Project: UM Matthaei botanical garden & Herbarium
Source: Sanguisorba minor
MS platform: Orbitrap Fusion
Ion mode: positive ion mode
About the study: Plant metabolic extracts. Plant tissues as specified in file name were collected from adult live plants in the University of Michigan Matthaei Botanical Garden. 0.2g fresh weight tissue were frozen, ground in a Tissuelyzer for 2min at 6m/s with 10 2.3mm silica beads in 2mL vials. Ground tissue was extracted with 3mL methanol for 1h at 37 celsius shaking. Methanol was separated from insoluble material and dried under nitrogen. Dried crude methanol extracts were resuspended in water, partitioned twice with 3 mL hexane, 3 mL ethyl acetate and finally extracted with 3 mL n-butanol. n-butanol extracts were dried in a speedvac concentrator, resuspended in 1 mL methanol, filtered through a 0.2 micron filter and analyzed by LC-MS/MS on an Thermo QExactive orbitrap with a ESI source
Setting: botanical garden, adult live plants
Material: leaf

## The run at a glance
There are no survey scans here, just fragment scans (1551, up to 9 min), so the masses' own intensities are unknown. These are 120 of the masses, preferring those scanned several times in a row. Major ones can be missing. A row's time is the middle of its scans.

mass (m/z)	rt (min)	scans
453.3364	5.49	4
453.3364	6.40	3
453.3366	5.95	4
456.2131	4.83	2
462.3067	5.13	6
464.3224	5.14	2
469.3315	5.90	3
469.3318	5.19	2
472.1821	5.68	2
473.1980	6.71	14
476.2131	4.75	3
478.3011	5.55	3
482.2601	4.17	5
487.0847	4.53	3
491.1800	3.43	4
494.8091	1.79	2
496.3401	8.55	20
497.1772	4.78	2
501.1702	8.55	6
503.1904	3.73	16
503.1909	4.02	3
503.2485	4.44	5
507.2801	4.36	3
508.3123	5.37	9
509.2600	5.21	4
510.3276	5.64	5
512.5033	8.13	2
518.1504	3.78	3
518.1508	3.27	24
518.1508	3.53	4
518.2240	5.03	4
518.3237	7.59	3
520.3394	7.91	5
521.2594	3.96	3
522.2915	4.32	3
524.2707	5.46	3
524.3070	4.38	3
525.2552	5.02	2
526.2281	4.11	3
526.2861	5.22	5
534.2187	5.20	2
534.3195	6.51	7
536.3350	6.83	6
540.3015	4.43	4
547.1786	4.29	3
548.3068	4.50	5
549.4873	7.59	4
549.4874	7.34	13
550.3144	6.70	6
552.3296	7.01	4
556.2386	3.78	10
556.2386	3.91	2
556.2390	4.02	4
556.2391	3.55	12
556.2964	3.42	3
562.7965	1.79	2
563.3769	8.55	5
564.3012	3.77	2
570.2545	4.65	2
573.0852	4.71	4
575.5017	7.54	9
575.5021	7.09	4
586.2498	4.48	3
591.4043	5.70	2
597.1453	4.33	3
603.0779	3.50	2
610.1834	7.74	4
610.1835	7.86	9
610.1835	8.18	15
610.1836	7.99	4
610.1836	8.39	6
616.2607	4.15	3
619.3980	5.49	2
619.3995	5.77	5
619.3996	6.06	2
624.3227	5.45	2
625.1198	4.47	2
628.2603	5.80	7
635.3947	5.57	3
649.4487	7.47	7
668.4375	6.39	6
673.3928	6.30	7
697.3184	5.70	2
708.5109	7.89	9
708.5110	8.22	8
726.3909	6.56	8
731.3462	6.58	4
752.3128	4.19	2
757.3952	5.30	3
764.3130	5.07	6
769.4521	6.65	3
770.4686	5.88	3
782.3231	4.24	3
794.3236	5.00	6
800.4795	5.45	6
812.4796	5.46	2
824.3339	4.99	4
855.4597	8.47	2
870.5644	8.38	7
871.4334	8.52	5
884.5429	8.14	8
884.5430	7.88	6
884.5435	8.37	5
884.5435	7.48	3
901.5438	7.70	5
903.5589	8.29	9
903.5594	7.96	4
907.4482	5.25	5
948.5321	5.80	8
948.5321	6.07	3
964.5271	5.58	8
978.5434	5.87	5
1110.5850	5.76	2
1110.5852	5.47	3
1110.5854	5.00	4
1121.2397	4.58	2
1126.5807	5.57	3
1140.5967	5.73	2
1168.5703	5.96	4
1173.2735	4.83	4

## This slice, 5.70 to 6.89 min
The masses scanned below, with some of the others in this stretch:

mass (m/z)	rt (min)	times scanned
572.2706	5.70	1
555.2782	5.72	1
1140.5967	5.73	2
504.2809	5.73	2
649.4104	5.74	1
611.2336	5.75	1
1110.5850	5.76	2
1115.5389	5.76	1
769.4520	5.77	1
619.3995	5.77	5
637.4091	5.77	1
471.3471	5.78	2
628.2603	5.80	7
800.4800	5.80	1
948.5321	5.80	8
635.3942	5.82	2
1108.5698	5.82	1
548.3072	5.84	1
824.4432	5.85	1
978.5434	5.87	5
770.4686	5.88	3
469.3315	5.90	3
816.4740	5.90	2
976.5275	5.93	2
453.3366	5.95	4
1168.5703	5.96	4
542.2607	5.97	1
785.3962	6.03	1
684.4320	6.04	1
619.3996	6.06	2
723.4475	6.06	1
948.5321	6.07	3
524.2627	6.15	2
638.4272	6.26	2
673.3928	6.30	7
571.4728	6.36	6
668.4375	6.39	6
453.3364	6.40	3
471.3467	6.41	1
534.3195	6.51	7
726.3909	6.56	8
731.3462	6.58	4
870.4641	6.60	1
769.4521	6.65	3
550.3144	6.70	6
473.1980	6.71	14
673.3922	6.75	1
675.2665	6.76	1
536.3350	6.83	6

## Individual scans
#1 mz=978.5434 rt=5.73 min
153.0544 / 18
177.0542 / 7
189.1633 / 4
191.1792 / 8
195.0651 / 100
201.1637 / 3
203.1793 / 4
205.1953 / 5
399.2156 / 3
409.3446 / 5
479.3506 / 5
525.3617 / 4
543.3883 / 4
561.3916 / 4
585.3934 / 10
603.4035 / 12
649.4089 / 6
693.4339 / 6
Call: Best ion formula, uncertain: C51H80NO17+.
Assigned peaks:
153.0544 C8H9O3+
177.0542 C10H9O3+
191.1792 C14H23+
195.0651 C10H11O4+
205.1953 C15H25+
479.3506 C32H47O3+
585.3934 C39H53O4+
603.4035 C39H55O5+
649.4089 C40H57O7+
693.4339 C42H61O8+

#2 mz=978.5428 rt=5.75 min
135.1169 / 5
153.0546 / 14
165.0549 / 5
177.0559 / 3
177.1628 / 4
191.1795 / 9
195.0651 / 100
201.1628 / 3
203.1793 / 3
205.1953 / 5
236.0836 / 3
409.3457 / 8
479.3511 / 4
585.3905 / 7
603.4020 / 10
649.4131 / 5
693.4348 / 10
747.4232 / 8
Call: Best ion formula, uncertain: C51H80NO17+.
Assigned peaks:
135.1169 C10H15+
153.0546 C8H9O3+
165.0549 C9H9O3+
191.1795 C14H23+
195.0651 C10H11O4+
205.1953 C15H25+
409.3457 C29H45O+
479.3511 C32H47O3+
649.4131 C40H57O7+
693.4348 C42H61O8+

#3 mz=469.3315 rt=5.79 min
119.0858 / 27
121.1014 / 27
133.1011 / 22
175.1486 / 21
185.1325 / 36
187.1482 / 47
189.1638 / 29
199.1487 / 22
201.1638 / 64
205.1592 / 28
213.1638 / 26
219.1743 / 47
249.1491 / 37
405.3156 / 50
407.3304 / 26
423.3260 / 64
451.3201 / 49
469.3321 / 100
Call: Level 3: related to the [M+H-H2O]+ ion of Asiatic Acid, CC1CCC2(C(=O)O)CCC3(C)C(=CCC4C5(C)CC(O)C(O)C(C)(CO)C5CCC43C)C2C1C, with -H2 (-2.0157 Da). Ion formula C30H45O4+. The formula is firmer than the structure.
Assigned peaks:
119.0858 C9H11+
121.1014 C9H13+
133.1011 C10H13+
175.1486 C13H19+
185.1325 C14H17+
187.1482 C14H19+
189.1638 C14H21+
199.1487 C15H19+
201.1638 C15H21+
205.1592 C14H21O+
213.1638 C16H21+
219.1743 C15H23O+
405.3156 C29H41O+ loss of CH2O2 + H2O
407.3304 C29H43O+ loss of CH2O3
423.3260 C29H43O2+ loss of CH2O2
451.3201 C30H43O3+ loss of H2O
469.3321 C30H45O4+ (precursor)

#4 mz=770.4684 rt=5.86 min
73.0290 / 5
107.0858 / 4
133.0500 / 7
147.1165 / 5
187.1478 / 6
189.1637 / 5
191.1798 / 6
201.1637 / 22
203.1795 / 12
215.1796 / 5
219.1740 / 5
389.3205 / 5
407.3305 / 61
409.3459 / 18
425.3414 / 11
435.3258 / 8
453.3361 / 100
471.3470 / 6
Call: C40H68NO13+; most likely C40H64O13 as [M+NH4]+. No structure assigned.
Assigned peaks:
73.0290 C3H5O2+
107.0858 C8H11+
133.0500 C5H9O4+
147.1165 C11H15+
187.1478 C14H19+
189.1637 C14H21+
191.1798 C14H23+
201.1637 C15H21+
203.1795 C15H23+
215.1796 C16H23+
219.1740 C15H23O+
389.3205 C29H41+
407.3305 C29H43O+
409.3459 C29H45O+
425.3414 C29H45O2+
453.3361 C30H45O3+
471.3470 C30H47O4+

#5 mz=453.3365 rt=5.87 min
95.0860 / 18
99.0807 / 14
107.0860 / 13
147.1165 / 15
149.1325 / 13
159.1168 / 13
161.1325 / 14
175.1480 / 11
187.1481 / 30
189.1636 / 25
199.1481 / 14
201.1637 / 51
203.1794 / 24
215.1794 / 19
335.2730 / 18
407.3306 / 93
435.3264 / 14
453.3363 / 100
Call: Ion formula C30H45O3+; adduct and structure open.
Assigned peaks:
95.0860 C7H11+
99.0807 C6H11O+
107.0860 C8H11+
147.1165 C11H15+
149.1325 C11H17+
159.1168 C12H15+
161.1325 C12H17+
175.1480 C13H19+
187.1481 C14H19+
189.1636 C14H21+
199.1481 C15H19+
201.1637 C15H21+
203.1794 C15H23+
215.1794 C16H23+
335.2730 C25H35+
407.3306 C29H43O+ loss of CH2O2
435.3264 C30H43O2+ loss of H2O
453.3363 C30H45O3+ (precursor)

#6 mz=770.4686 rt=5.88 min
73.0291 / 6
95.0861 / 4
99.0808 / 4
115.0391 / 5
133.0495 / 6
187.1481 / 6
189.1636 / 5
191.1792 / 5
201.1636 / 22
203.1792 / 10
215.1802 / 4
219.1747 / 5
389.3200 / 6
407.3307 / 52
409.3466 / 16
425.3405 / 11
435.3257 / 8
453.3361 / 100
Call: C40H68NO13+; most likely C40H64O13 as [M+NH4]+. No structure assigned.
Assigned peaks:
73.0291 C3H5O2+
95.0861 C7H11+
115.0391 C5H7O3+
133.0495 C5H9O4+
187.1481 C14H19+
189.1636 C14H21+
191.1792 C14H23+
201.1636 C15H21+
203.1792 C15H23+
219.1747 C15H23O+
389.3200 C29H41+
407.3307 C29H43O+
409.3466 C29H45O+
425.3405 C29H45O2+
453.3361 C30H45O3+

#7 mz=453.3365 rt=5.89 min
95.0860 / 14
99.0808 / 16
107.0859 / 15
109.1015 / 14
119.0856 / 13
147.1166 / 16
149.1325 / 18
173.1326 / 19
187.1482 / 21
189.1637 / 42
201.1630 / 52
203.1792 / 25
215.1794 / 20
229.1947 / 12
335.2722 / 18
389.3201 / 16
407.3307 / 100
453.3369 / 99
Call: Ion formula C30H45O3+; adduct and structure open. Class: Prenol lipids.
Assigned peaks:
95.0860 C7H11+
99.0808 C6H11O+
107.0859 C8H11+
109.1015 C8H13+
119.0856 C9H11+
147.1166 C11H15+
149.1325 C11H17+
173.1326 C13H17+
187.1482 C14H19+
189.1637 C14H21+
203.1792 C15H23+
215.1794 C16H23+
229.1947 C17H25+
335.2722 C25H35+
389.3201 C29H41+ loss of CH2O2 + H2O
407.3307 C29H43O+ loss of CH2O2
453.3369 C30H45O3+ (precursor)

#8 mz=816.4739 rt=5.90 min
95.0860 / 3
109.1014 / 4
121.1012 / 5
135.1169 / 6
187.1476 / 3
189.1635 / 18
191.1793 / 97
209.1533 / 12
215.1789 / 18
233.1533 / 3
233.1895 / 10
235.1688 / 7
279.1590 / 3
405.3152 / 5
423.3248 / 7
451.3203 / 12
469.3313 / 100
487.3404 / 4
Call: C41H70NO15+; most likely C41H66O15 as [M+NH4]+. No structure assigned. Class: Prenol lipids.
Assigned peaks:
109.1014 C8H13+
121.1012 C9H13+
135.1169 C10H15+
189.1635 C14H21+
191.1793 C14H23+
209.1533 C13H21O2+
215.1789 C16H23+
233.1895 C16H25O+
235.1688 C15H23O2+
405.3152 C29H41O+
423.3248 C29H43O2+
469.3313 C30H45O4+

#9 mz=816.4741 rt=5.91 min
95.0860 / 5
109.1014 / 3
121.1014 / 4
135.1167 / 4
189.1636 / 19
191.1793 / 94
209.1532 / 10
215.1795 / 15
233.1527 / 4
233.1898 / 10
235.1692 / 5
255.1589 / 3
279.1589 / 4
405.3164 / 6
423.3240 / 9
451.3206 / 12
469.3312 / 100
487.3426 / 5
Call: C41H70NO15+; most likely C41H66O15 as [M+NH4]+. No structure assigned. Class: Prenol lipids.
Assigned peaks:
95.0860 C7H11+
121.1014 C9H13+
135.1167 C10H15+
189.1636 C14H21+
191.1793 C14H23+
209.1532 C13H21O2+
215.1795 C16H23+
233.1898 C16H25O+
235.1692 C15H23O2+
279.1589 C16H23O4+
405.3164 C29H41O+
469.3312 C30H45O4+
487.3426 C30H47O5+

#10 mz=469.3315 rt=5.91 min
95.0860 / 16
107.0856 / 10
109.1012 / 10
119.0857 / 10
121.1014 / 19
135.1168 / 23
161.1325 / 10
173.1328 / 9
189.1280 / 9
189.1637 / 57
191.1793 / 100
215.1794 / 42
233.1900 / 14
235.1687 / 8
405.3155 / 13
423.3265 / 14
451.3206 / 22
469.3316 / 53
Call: Ion formula C30H45O4+; adduct and structure open.
Assigned peaks:
95.0860 C7H11+
107.0856 C8H11+
109.1012 C8H13+
119.0857 C9H11+
121.1014 C9H13+
135.1168 C10H15+
161.1325 C12H17+
173.1328 C13H17+
189.1280 C13H17O+
189.1637 C14H21+
191.1793 C14H23+
215.1794 C16H23+
233.1900 C16H25O+
235.1687 C15H23O2+
405.3155 C29H41O+ loss of CH2O2 + H2O
423.3265 C29H43O2+ loss of CH2O2
451.3206 C30H43O3+ loss of H2O
469.3316 C30H45O4+ (precursor)

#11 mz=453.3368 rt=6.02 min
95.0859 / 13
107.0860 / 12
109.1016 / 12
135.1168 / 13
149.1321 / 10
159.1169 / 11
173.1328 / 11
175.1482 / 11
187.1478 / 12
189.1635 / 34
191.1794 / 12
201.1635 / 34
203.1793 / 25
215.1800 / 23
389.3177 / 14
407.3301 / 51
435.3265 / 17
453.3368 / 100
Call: Ion formula C30H45O3+; adduct and structure open. Class: Prenol lipids.
Assigned peaks:
95.0859 C7H11+
107.0860 C8H11+
109.1016 C8H13+
135.1168 C10H15+
149.1321 C11H17+
159.1169 C12H15+
173.1328 C13H17+
175.1482 C13H19+
187.1478 C14H19+
189.1635 C14H21+
191.1794 C14H23+
201.1635 C15H21+
203.1793 C15H23+
215.1800 C16H23+
407.3301 C29H43O+ loss of CH2O2
435.3265 C30H43O2+ loss of H2O
453.3368 C30H45O3+ (precursor)

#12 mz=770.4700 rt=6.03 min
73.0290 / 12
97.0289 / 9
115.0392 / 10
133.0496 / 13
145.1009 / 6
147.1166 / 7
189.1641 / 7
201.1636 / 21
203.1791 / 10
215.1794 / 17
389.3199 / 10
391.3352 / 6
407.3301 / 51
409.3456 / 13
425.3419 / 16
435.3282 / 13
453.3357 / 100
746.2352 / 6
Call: C40H68NO13+; most likely C40H64O13 as [M+NH4]+. No structure assigned.
Assigned peaks:
73.0290 C3H5O2+
97.0289 C5H5O2+
115.0392 C5H7O3+
133.0496 C5H9O4+
145.1009 C11H13+
147.1166 C11H15+
189.1641 C14H21+
201.1636 C15H21+
203.1791 C15H23+
215.1794 C16H23+
389.3199 C29H41+
391.3352 C29H43+
407.3301 C29H43O+
409.3456 C29H45O+
425.3419 C29H45O2+
453.3357 C30H45O3+

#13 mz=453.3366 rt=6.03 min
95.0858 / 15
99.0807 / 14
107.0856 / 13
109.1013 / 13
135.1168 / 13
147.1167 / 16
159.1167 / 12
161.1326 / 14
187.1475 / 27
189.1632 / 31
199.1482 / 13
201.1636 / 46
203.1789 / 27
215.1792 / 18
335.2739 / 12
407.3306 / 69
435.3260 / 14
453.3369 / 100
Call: Ion formula C30H45O3+; adduct and structure open. Class: Prenol lipids.
Assigned peaks:
95.0858 C7H11+
99.0807 C6H11O+
107.0856 C8H11+
109.1013 C8H13+
135.1168 C10H15+
147.1167 C11H15+
159.1167 C12H15+
161.1326 C12H17+
187.1475 C14H19+
189.1632 C14H21+
199.1482 C15H19+
201.1636 C15H21+
203.1789 C15H23+
215.1792 C16H23+
335.2739 C25H35+
407.3306 C29H43O+ loss of CH2O2
435.3260 C30H43O2+ loss of H2O
453.3369 C30H45O3+ (precursor)

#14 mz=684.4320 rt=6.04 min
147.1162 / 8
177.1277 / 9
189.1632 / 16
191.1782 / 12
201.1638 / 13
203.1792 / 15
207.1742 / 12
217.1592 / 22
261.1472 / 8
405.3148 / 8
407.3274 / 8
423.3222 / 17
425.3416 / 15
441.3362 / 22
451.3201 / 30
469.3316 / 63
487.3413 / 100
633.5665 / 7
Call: C36H62NO11+; most likely C36H58O11 as [M+NH4]+. No structure assigned. Class: Prenol lipids.
Assigned peaks:
147.1162 C11H15+
177.1277 C12H17O+
189.1632 C14H21+
201.1638 C15H21+
203.1792 C15H23+
207.1742 C14H23O+
217.1592 C15H21O+
425.3416 C29H45O2+
441.3362 C29H45O3+
487.3413 C30H47O5+

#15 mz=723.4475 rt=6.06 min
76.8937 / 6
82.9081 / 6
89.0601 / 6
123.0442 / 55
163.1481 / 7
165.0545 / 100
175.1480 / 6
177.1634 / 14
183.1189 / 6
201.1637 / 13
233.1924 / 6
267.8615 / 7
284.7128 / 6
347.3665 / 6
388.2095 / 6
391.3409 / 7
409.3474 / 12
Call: Tentative formulas, best first: C43H63O9+, score 0.57. If right, neutral C43H62O9, [M+H]+. Assuming C43H63O9+: assigned product ions: 409.3474 C29H45O+, 391.3409 C22H47O5+, 347.3665 C25H47+, 201.1637 C15H21+, 177.1634 C13H21+, 175.1480 C13H19+, 165.0545 C9H9O3+, 163.1481 C12H19+, 123.0442 C7H7O2+.

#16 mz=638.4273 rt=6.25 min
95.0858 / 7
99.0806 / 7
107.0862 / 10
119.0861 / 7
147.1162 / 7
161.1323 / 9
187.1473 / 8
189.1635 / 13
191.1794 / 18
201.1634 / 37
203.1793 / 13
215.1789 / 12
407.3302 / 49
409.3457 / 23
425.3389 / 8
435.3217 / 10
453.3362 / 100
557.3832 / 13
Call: Best ion formula, uncertain: C35H60NO9+. Some main peaks are unassigned, so the spectrum may be mixed.

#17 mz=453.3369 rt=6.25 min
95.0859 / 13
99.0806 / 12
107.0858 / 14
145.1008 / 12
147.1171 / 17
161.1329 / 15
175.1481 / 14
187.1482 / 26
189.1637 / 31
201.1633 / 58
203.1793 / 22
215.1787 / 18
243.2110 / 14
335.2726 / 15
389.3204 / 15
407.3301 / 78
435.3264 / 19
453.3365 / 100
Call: Ion formula C30H45O3+; adduct and structure open.
Assigned peaks:
95.0859 C7H11+
99.0806 C6H11O+
107.0858 C8H11+
145.1008 C11H13+
147.1171 C11H15+
161.1329 C12H17+
175.1481 C13H19+
187.1482 C14H19+
189.1637 C14H21+
201.1633 C15H21+
203.1793 C15H23+
215.1787 C16H23+
243.2110 C18H27+
335.2726 C25H35+
389.3204 C29H41+ loss of CH2O2 + H2O
407.3301 C29H43O+ loss of CH2O2
435.3264 C30H43O2+ loss of H2O
453.3365 C30H45O3+ (precursor)

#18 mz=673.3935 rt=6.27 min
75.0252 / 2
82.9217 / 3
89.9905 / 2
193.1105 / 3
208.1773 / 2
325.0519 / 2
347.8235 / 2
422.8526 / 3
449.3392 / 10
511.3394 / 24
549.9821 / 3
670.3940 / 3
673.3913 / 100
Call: Best ion formula, uncertain: C36H58NaO10+.
Assigned peaks:
325.0519 C12H14NaO9+
449.3392 C29H46NaO2+
511.3394 C30H48NaO5+
673.3913 C36H58NaO10+ (precursor)

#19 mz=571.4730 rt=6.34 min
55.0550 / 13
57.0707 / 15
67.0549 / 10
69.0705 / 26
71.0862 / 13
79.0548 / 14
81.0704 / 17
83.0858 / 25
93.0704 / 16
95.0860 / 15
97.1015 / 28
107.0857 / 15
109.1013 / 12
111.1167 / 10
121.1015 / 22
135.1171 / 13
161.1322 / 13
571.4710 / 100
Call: Ion formula C37H63O4+; adduct and structure open. Class: Glycerolipids.
Assigned peaks:
55.0550 C4H7+
57.0707 C4H9+
67.0549 C5H7+
69.0705 C5H9+
71.0862 C5H11+
79.0548 C6H7+
81.0704 C6H9+
83.0858 C6H11+
93.0704 C7H9+
95.0860 C7H11+
97.1015 C7H13+
107.0857 C8H11+
109.1013 C8H13+
111.1167 C8H15+
121.1015 C9H13+
135.1171 C10H15+
161.1322 C12H17+
571.4710 C37H63O4+ (precursor)

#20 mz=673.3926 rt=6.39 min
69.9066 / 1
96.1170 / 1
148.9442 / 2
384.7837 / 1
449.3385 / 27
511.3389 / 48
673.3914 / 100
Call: Ion formula C36H58NaO10+; adduct and structure open.
Assigned peaks:
449.3385 C29H46NaO2+
511.3389 C30H48NaO5+
673.3914 C36H58NaO10+ (precursor)
Ranked candidates for C36H58O10 [M+Na]+:
29% Pedunculoside, CC1CCC2(C(=O)OC3OC(CO)C(O)C(O)C3O)CCC3(C)C(=CCC4C5(C)CCC(O)C(C)(CO)C5CCC43C)C2C1(C)O
3% CC1(C)CCC2(C(=O)OC3OC(CO)C(O)C(O)C3O)CCC3(C)C(=CCC4C5(C)CCC(O)C(C)(CO)C5CCC43C)C2C1O
68% none of these

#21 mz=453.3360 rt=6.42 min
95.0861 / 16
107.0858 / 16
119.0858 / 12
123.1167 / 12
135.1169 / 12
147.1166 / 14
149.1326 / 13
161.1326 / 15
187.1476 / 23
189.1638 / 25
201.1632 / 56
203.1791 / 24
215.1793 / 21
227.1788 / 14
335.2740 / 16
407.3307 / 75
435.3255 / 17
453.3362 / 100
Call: Ion formula C30H45O3+; adduct and structure open. Class: Prenol lipids.
Assigned peaks:
95.0861 C7H11+
107.0858 C8H11+
119.0858 C9H11+
123.1167 C9H15+
135.1169 C10H15+
147.1166 C11H15+
149.1326 C11H17+
161.1326 C12H17+
187.1476 C14H19+
189.1638 C14H21+
201.1632 C15H21+
203.1791 C15H23+
215.1793 C16H23+
227.1788 C17H23+
335.2740 C25H35+
407.3307 C29H43O+ loss of CH2O2
435.3255 C30H43O2+ loss of H2O
453.3362 C30H45O3+ (precursor)

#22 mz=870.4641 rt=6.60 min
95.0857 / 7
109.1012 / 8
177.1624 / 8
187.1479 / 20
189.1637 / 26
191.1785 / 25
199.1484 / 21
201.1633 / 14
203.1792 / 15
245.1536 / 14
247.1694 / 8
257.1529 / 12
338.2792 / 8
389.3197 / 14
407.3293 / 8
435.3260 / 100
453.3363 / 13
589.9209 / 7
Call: Fragments with one fitting formula: 109.1012 C8H13+, 95.0857 C7H11+.

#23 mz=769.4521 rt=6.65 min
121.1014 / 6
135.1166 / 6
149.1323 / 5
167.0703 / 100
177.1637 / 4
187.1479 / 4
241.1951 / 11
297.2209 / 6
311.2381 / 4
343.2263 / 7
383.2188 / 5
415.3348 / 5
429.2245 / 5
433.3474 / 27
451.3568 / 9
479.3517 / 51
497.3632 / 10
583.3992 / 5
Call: Best ion formula, uncertain: C44H65O11+.
Assigned peaks:
121.1014 C9H13+
135.1166 C10H15+
149.1323 C11H17+
167.0703 C9H11O3+
187.1479 C14H19+
241.1951 C18H25+
297.2209 C21H29O+
311.2381 C22H31O+
343.2263 C22H31O3+
415.3348 C31H43+
433.3474 C31H45O+
451.3568 C31H47O2+
479.3517 C32H47O3+
497.3632 C32H49O4+
583.3992 C36H55O6+

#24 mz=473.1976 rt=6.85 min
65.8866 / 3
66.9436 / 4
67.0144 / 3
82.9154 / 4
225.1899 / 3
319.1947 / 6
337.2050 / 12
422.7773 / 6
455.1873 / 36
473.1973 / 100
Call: Neutral losses: H2O to 455.1873. Tentative formulas, best first: C24H27F2N4O4+, score 0.22.

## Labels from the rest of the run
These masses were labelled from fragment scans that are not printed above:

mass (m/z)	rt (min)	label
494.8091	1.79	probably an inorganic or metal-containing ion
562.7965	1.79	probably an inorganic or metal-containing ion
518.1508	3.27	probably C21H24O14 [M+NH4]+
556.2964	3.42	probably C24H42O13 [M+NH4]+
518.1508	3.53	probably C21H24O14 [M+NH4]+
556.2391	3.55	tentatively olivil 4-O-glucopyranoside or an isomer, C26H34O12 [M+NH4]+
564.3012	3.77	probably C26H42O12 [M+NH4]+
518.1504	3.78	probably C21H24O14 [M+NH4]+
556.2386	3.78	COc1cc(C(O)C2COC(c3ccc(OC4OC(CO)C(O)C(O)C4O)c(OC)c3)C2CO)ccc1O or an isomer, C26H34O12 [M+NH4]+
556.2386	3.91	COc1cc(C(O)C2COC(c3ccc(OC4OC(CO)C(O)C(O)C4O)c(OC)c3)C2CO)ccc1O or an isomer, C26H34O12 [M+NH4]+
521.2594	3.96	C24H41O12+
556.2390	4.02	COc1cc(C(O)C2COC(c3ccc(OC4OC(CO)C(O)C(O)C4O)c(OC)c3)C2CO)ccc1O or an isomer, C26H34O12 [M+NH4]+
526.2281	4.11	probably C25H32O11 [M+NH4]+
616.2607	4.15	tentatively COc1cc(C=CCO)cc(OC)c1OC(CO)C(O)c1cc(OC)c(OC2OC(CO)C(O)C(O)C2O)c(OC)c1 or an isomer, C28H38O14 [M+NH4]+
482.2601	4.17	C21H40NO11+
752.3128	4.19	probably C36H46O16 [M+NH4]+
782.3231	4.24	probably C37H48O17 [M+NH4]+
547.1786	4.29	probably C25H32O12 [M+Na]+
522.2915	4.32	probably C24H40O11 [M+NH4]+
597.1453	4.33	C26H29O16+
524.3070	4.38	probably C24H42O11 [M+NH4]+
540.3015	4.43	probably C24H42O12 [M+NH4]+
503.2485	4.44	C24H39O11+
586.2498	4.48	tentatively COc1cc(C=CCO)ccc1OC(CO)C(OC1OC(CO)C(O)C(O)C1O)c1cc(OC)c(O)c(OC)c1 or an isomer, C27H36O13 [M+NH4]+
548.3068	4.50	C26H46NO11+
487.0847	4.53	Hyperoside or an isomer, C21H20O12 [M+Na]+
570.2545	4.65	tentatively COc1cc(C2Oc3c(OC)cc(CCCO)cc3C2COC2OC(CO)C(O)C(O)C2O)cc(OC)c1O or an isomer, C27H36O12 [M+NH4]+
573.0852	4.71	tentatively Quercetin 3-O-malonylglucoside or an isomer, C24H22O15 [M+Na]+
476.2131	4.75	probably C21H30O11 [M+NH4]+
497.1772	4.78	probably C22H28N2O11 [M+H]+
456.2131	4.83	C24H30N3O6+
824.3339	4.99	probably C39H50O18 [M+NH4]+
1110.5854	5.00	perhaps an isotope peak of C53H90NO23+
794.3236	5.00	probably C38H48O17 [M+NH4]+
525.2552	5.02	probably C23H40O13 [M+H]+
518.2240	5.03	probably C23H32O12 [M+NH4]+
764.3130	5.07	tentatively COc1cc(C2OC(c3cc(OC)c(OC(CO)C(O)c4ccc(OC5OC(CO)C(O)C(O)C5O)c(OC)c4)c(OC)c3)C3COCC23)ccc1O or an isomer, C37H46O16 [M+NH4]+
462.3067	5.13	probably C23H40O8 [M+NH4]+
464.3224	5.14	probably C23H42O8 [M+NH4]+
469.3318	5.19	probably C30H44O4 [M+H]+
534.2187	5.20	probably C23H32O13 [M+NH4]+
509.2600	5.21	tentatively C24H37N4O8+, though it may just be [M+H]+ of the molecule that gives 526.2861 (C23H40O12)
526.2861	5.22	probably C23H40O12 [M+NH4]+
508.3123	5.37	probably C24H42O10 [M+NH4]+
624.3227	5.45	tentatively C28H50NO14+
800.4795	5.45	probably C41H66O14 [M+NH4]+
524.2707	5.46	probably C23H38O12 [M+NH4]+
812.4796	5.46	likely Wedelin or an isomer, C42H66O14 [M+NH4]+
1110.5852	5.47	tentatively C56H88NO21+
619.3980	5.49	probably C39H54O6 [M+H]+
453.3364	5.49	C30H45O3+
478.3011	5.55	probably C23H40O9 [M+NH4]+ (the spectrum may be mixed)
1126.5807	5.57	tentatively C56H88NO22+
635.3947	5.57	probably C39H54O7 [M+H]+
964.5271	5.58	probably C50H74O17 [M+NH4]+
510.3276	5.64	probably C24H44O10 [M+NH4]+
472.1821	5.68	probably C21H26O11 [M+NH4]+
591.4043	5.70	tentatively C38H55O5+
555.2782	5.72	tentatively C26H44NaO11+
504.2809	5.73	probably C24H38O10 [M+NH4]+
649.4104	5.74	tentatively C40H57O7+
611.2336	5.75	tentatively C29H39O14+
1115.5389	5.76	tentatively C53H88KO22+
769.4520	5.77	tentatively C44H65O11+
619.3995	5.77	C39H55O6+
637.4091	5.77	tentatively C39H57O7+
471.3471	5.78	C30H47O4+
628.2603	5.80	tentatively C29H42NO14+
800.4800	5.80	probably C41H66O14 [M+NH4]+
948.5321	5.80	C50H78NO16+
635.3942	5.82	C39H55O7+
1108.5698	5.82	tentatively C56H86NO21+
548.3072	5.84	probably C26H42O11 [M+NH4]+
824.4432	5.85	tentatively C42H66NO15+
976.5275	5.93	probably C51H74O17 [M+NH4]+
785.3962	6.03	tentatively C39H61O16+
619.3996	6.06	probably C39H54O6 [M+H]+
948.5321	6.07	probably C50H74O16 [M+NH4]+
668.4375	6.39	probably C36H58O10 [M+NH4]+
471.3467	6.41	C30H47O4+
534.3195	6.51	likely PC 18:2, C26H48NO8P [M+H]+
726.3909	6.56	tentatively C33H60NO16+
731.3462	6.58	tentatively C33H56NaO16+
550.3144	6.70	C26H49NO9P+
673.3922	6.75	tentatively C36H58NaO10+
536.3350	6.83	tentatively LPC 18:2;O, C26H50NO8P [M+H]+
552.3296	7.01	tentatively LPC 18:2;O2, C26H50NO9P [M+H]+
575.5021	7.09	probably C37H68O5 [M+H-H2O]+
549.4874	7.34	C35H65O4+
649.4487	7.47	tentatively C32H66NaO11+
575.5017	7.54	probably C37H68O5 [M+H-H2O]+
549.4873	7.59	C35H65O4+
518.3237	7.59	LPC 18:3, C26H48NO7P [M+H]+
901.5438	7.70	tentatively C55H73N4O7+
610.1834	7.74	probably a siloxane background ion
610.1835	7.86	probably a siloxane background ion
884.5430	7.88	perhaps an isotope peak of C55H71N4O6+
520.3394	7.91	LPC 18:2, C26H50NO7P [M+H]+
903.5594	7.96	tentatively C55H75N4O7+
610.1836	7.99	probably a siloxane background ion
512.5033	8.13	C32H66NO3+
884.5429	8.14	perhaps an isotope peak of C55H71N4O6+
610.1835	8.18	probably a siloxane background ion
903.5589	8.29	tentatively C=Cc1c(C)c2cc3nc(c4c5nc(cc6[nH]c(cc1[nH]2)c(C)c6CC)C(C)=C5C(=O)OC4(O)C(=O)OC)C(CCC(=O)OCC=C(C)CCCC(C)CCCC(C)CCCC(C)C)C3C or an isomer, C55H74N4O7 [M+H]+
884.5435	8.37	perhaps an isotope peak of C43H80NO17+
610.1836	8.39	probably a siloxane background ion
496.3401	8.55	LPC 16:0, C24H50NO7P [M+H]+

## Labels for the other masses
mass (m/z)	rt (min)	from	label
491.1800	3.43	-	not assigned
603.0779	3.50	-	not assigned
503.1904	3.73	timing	probably [M+H-2H2O]+ of the molecule that gives 556.2386 (C26H34O12)
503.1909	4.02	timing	probably [M+H-2H2O]+ of the molecule that gives 556.2390 (C26H34O12)
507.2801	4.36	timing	probably [M+H]+ of the molecule that gives 524.3070 (C24H42O11)
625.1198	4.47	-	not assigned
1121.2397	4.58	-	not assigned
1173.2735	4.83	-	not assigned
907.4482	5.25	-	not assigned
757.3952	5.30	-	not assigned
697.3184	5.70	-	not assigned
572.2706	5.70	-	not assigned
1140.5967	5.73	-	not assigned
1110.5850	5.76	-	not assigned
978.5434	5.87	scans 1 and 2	tentatively C51H80NO17+
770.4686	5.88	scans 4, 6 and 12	probably C40H64O13 [M+NH4]+
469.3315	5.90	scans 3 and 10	C30H45O4+
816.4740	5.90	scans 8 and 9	probably C41H66O15 [M+NH4]+
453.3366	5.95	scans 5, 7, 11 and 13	C30H45O3+
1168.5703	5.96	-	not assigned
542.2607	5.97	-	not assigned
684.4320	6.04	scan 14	probably C36H58O11 [M+NH4]+
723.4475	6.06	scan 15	not assigned
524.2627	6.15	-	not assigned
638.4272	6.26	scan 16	tentatively C35H60NO9+ (the spectrum may be mixed)
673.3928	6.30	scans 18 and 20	tentatively C36H58NaO10+
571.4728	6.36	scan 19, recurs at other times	C37H63O4+ (perhaps background, or a peak's tail)
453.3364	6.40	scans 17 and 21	C30H45O3+
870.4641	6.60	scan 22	not assigned
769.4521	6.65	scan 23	tentatively C44H65O11+
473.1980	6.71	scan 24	not assigned
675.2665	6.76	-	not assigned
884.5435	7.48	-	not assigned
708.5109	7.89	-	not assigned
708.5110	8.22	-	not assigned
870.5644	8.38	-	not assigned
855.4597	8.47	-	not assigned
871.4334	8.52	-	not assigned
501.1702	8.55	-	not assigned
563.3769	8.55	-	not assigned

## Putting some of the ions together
- At 3.78 min, 2 masses probably come from one molecule, COc1cc(C(O)C2COC(c3ccc(OC4OC(CO)C(O)C(O)C4O)c(OC)c3)C2CO)ccc1O or an isomer (C26H34O12): 556.2386 [M+NH4]+ and 503.1904 [M+H-2H2O]+.
- At 4.02 min, 2 masses probably come from one molecule, COc1cc(C(O)C2COC(c3ccc(OC4OC(CO)C(O)C(O)C4O)c(OC)c3)C2CO)ccc1O or an isomer (C26H34O12): 556.2390 [M+NH4]+ and 503.1909 [M+H-2H2O]+.
- At 4.38 min, 2 masses probably come from one molecule, C24H42O11: 524.3070 [M+NH4]+ and 507.2801 [M+H]+.